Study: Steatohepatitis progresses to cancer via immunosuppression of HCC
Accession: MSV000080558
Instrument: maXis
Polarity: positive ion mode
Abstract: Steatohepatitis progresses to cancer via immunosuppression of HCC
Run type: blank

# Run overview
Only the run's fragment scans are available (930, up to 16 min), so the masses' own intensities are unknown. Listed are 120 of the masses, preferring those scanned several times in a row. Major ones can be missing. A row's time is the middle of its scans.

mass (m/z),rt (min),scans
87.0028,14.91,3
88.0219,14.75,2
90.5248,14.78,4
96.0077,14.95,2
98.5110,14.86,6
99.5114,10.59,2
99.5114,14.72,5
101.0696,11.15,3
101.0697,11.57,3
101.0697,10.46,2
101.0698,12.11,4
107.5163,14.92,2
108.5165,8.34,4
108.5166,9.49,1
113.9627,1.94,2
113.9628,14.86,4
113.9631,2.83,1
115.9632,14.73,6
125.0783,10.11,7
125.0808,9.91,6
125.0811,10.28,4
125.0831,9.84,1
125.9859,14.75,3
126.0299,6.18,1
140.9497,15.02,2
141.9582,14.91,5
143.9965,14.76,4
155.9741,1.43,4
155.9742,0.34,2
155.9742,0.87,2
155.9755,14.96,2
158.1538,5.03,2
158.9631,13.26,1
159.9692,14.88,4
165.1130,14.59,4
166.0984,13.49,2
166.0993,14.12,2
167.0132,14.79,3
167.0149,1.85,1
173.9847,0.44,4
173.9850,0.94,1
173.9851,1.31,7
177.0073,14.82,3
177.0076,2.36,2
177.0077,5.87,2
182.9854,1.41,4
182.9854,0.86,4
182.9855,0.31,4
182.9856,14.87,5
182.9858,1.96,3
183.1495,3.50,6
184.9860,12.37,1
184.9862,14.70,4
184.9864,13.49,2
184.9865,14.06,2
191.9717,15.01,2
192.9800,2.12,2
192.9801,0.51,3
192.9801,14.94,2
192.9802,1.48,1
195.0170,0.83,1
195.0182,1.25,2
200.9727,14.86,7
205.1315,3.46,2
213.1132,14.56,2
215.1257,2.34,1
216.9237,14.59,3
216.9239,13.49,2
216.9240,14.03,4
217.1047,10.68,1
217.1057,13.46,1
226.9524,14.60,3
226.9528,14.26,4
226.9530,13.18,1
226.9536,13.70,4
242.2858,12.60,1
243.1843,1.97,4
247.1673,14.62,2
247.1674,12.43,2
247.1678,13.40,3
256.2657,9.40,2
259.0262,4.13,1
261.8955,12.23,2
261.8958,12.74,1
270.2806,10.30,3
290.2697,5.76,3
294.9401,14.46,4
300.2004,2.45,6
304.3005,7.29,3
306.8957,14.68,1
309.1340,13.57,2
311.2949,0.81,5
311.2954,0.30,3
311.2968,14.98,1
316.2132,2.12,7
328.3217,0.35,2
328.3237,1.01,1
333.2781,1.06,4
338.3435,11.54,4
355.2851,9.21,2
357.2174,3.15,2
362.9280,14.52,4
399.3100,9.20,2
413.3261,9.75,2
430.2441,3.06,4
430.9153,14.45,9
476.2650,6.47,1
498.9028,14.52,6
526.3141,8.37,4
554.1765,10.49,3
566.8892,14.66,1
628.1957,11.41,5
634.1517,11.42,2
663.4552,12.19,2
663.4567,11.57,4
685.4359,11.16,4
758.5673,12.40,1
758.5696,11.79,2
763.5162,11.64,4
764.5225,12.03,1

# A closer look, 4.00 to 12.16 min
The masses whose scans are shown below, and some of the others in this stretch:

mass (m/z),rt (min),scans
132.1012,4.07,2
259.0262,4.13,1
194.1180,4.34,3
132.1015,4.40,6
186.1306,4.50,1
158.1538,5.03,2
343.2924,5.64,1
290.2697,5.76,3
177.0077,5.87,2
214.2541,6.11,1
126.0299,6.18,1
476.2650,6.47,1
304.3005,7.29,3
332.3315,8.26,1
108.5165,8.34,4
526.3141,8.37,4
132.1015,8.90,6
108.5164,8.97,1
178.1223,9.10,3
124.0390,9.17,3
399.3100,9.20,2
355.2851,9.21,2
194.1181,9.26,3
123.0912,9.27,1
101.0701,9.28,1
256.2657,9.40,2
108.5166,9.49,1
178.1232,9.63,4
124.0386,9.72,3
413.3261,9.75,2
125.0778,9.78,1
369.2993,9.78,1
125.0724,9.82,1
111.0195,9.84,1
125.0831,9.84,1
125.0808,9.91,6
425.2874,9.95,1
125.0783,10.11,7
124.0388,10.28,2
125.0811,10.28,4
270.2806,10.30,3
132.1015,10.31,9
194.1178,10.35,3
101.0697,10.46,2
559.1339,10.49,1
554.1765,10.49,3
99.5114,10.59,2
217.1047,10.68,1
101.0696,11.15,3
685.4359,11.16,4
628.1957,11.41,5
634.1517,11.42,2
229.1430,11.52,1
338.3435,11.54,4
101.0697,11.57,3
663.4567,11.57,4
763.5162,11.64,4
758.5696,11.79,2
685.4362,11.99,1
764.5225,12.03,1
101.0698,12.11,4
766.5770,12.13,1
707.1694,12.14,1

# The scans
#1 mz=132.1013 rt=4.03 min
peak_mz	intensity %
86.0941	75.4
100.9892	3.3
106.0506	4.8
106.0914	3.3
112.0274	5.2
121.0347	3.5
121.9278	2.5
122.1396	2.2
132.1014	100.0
Best ion formula, uncertain: C6H14NO2+.

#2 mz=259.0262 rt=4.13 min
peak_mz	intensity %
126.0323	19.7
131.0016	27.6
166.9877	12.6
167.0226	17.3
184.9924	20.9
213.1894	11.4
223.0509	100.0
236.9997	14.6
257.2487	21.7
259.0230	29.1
Candidate ion formulas, none certain: C13H8ClN2O2+ 0.23. Mass differences fit HCl to 223.0509.

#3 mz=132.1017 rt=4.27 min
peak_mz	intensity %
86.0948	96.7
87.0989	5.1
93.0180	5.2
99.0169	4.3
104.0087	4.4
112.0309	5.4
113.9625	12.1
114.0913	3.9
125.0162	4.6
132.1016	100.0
C6H14NO2+; most likely C6H13NO2 as [M+H]+. No structure assigned. Estimated probability 0.88. Class: Carboxylic acids and derivatives. This scan alone may not settle the call.
Peaks:
86.0948 C5H12N+
114.0913 C6H12NO+
132.1016 precursor
Structure candidates for C6H13NO2 [M+H]+, most likely first:
27% Isoleucine, CCC(C)C(N)C(=O)O
4% Leucine, CC(C)CC(N)C(=O)O
69% something else

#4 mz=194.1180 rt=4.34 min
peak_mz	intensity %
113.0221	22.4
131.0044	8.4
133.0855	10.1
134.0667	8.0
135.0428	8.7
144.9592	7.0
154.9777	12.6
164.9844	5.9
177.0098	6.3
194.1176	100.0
Best ion formula, uncertain: C11H16NO2+. This scan alone may not settle the call.

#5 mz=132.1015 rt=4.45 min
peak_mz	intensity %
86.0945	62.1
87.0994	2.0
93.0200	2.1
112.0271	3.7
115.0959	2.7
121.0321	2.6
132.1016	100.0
The ion is C6H14NO2+.

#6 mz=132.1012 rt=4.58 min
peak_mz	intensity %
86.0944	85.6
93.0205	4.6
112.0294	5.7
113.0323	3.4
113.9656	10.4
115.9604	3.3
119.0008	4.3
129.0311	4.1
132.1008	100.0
The ion is C6H14NO2+. This scan alone may not settle the call.

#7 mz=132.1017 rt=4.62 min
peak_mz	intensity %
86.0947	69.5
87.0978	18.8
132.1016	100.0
Tentatively Leucine, CC(C)CC(N)C(=O)O or a related isomer (C6H13NO2, [M+H]+). Estimated probability 0.55. Class: Carboxylic acids and derivatives. This scan alone may not settle the call.
Peaks:
86.0947 C5H12N+
132.1016 precursor

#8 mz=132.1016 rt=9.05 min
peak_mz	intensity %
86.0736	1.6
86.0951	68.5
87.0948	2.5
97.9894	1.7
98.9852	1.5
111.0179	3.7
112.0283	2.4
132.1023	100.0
Likely Leucine, CC(C)CC(N)C(=O)O or a close isomer (C6H13NO2, [M+H]+). Estimated probability 0.72. Class: Carboxylic acids and derivatives.
Peaks:
86.0951 C5H12N+
132.1023 precursor

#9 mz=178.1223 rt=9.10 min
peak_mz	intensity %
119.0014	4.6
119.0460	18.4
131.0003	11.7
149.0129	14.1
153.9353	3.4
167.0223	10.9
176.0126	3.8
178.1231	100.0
The ion is C11H16NO+. This scan alone may not settle the call.

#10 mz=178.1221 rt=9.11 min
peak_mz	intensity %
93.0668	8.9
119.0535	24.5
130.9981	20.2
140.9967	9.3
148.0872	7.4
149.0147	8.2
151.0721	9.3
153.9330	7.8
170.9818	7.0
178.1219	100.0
The ion is C11H16NO+. This scan alone may not settle the call.

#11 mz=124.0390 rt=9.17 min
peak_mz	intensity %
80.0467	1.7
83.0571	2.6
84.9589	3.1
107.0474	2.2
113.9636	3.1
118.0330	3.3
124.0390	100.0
Best ion formula, uncertain: C6H6NO2+.

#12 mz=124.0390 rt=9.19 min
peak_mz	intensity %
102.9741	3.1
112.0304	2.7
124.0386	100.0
Best ion formula, uncertain: C6H6NO2+. This scan alone may not settle the call.

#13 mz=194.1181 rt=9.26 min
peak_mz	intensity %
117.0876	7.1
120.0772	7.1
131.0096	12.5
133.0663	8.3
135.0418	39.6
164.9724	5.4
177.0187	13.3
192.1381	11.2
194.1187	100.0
Best ion formula, uncertain: C11H16NO2+.

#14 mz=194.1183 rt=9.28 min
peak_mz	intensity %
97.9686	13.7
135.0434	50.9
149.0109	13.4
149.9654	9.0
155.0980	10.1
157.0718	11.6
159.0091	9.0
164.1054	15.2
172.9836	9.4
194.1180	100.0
The ion is C11H16NO2+. This scan alone may not settle the call.

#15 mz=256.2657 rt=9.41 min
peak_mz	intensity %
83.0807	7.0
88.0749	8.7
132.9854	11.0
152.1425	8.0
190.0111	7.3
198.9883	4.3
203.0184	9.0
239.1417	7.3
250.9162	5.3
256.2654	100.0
Best ion formula, uncertain: C16H34NO+. This scan alone may not settle the call.

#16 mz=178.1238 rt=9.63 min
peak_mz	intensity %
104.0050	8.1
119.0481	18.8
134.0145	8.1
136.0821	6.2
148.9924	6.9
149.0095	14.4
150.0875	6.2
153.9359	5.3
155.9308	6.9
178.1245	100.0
The ion is C11H16NO+. This scan alone may not settle the call.

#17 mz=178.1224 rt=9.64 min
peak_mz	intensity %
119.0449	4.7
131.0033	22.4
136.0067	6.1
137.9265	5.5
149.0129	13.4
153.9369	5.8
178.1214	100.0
Best ion formula, uncertain: C11H16NO+. This scan alone may not settle the call.

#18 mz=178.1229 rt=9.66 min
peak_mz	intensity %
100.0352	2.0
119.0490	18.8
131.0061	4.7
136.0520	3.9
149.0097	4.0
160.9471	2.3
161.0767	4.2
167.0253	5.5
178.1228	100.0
The ion is C11H16NO+. This scan alone may not settle the call.

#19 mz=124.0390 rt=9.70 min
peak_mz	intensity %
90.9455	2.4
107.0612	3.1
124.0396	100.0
The ion is C6H6NO2+. This scan alone may not settle the call.

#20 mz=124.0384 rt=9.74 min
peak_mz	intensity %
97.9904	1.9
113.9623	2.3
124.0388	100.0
The ion is C6H6NO2+. This scan alone may not settle the call.

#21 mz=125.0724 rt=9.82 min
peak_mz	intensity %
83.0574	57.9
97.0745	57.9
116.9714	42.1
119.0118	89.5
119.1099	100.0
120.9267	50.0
Best ion formula, uncertain: C6H9N2O+. This scan alone may not settle the call.

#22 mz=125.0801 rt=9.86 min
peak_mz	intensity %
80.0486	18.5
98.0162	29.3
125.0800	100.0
Reads as inorganic or metal-containing ion. This scan alone may not settle the call. Estimated probability 0.70.

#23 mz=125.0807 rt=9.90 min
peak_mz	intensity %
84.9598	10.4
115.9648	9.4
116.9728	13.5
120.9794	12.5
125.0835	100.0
Reads as inorganic or metal-containing ion. This scan alone may not settle the call. Estimated probability 0.72.

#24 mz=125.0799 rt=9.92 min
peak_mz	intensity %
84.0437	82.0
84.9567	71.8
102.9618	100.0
Reads as inorganic or metal-containing ion. This scan alone may not settle the call. Estimated probability 0.68.

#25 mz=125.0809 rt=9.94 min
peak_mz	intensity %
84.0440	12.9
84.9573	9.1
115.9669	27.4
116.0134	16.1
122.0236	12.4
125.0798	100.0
Reads as inorganic or metal-containing ion. This scan alone may not settle the call. Estimated probability 0.69.

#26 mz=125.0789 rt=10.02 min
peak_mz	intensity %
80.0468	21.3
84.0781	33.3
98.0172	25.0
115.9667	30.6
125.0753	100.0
Reads as inorganic or metal-containing ion. This scan alone may not settle the call. Estimated probability 0.68.

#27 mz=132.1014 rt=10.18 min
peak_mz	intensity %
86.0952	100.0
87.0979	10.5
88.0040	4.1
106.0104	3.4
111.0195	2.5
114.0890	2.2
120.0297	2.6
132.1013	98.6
Tentatively Leucine, CC(C)CC(N)C(=O)O or a related isomer (C6H13NO2, [M+H]+). Estimated probability 0.51. Class: Carboxylic acids and derivatives. This scan alone may not settle the call.
Peaks:
86.0952 C5H12N+
132.1013 precursor

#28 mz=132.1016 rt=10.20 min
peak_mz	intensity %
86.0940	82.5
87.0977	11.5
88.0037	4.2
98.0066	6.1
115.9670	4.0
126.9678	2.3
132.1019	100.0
The ion is C6H14NO2+. This scan alone may not settle the call.

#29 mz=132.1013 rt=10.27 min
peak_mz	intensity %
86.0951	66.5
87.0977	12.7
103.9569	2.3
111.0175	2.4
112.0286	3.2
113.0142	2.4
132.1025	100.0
C6H14NO2+; most likely C6H13NO2 as [M+H]+. No structure assigned. Estimated probability 0.91. Class: Carboxylic acids and derivatives. This scan alone may not settle the call.
Peaks:
86.0951 C5H12N+
132.1025 precursor
Structure candidates for C6H13NO2 [M+H]+, most likely first:
24% Leucine, CC(C)CC(N)C(=O)O
76% something else

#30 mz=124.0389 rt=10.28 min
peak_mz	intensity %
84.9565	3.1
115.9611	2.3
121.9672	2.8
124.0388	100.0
The ion is C6H6NO2+. This scan alone may not settle the call.

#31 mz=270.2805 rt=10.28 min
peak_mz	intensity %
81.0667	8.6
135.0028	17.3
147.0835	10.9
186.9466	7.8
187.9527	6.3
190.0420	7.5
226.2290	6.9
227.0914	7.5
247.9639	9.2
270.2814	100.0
Best ion formula, uncertain: C17H36NO+. This scan alone may not settle the call.

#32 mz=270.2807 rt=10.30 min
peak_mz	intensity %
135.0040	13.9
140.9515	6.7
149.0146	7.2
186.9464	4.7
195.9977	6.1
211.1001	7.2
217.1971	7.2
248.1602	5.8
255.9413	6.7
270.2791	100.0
Best ion formula, uncertain: C17H36NO+. This scan alone may not settle the call.

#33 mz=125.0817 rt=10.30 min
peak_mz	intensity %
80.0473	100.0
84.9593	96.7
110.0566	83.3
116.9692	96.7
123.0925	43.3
Best ion formula, uncertain: C5H9N4+. This scan alone may not settle the call.

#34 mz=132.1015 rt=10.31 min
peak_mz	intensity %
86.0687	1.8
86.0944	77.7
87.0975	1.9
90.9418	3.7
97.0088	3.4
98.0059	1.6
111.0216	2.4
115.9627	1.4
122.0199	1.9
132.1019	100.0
The ion is C6H14NO2+. This scan alone may not settle the call.

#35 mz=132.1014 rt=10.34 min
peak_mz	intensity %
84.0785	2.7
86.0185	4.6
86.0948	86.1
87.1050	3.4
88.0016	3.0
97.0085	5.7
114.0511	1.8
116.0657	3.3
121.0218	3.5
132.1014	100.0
C6H14NO2+; most likely C6H13NO2 as [M+H]+. No structure assigned. Estimated probability 0.92. Class: Carboxylic acids and derivatives. This scan alone may not settle the call.
Peaks:
86.0948 C5H12N+
132.1014 precursor
Structure candidates for C6H13NO2 [M+H]+, most likely first:
19% Leucine, CC(C)CC(N)C(=O)O
81% something else

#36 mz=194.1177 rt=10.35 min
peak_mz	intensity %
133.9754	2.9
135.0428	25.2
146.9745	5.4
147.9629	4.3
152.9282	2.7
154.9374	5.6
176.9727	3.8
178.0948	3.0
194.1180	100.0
Best ion formula, uncertain: C11H16NO2+.

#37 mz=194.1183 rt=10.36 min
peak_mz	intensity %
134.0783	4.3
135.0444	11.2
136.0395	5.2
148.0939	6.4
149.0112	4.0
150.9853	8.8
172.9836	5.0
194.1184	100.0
Best ion formula, uncertain: C11H16NO2+. This scan alone may not settle the call.

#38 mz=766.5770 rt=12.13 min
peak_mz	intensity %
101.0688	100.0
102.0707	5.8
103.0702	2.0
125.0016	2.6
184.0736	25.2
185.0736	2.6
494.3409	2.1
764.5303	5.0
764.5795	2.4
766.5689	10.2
Best ion formula, uncertain: C44H81NO7P+.

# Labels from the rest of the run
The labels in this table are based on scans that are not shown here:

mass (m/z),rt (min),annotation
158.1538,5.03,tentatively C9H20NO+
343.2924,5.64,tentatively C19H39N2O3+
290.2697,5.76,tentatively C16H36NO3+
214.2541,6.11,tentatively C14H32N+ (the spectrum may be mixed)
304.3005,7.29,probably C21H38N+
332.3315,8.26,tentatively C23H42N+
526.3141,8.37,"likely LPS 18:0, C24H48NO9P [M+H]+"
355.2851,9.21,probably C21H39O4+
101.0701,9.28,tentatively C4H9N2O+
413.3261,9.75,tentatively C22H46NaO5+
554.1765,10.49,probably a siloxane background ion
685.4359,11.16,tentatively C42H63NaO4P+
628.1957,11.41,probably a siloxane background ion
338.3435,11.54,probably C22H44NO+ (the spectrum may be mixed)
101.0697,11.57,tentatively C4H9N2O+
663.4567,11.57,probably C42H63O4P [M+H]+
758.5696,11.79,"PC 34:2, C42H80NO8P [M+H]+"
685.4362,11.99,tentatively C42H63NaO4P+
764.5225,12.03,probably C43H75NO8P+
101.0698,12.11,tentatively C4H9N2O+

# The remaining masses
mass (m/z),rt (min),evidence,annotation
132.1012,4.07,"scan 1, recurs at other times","tentatively C6H14NO2+ (perhaps background, or a peak's tail)"
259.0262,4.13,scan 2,unlabelled
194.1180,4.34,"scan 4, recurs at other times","tentatively C11H16NO2+ (perhaps background, or a peak's tail)"
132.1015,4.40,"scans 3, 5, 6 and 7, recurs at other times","tentatively Leucine or an isomer, C6H13NO2 [M+H]+ (perhaps background, or a peak's tail)"
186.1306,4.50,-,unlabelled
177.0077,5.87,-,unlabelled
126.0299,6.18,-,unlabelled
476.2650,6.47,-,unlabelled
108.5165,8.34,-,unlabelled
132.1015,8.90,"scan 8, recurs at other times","likely Leucine or an isomer, C6H13NO2 [M+H]+ (perhaps background, or a peak's tail)"
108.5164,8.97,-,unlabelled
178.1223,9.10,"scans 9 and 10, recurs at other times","probably C11H16NO+ (perhaps background, or a peak's tail)"
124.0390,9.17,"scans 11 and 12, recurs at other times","tentatively C6H6NO2+ (perhaps background, or a peak's tail)"
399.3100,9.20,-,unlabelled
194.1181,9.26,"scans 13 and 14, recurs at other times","tentatively C11H16NO2+ (perhaps background, or a peak's tail)"
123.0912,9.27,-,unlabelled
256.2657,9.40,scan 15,tentatively C16H34NO+
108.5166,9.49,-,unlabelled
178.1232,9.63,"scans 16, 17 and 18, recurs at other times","probably C11H16NO+ (perhaps background, or a peak's tail)"
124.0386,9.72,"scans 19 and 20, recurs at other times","probably C6H6NO2+ (perhaps background, or a peak's tail)"
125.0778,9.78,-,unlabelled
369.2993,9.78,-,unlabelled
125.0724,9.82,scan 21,tentatively C6H9N2O+
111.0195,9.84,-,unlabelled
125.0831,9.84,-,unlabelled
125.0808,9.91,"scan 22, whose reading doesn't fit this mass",unlabelled
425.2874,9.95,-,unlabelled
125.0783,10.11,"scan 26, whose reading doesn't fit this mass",unlabelled
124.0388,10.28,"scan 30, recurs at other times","probably C6H6NO2+ (perhaps background, or a peak's tail)"
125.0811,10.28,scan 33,tentatively C5H9N4+
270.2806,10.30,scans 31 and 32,tentatively C17H36NO+
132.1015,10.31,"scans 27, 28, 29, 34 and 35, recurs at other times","tentatively Leucine or an isomer, C6H13NO2 [M+H]+ (perhaps background, or a peak's tail)"
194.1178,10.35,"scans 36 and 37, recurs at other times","tentatively C11H16NO2+ (perhaps background, or a peak's tail)"
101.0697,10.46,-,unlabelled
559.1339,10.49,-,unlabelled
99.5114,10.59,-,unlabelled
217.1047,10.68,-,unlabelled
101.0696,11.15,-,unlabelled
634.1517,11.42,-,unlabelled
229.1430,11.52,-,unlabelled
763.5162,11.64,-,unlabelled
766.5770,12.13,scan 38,tentatively C44H81NO7P+
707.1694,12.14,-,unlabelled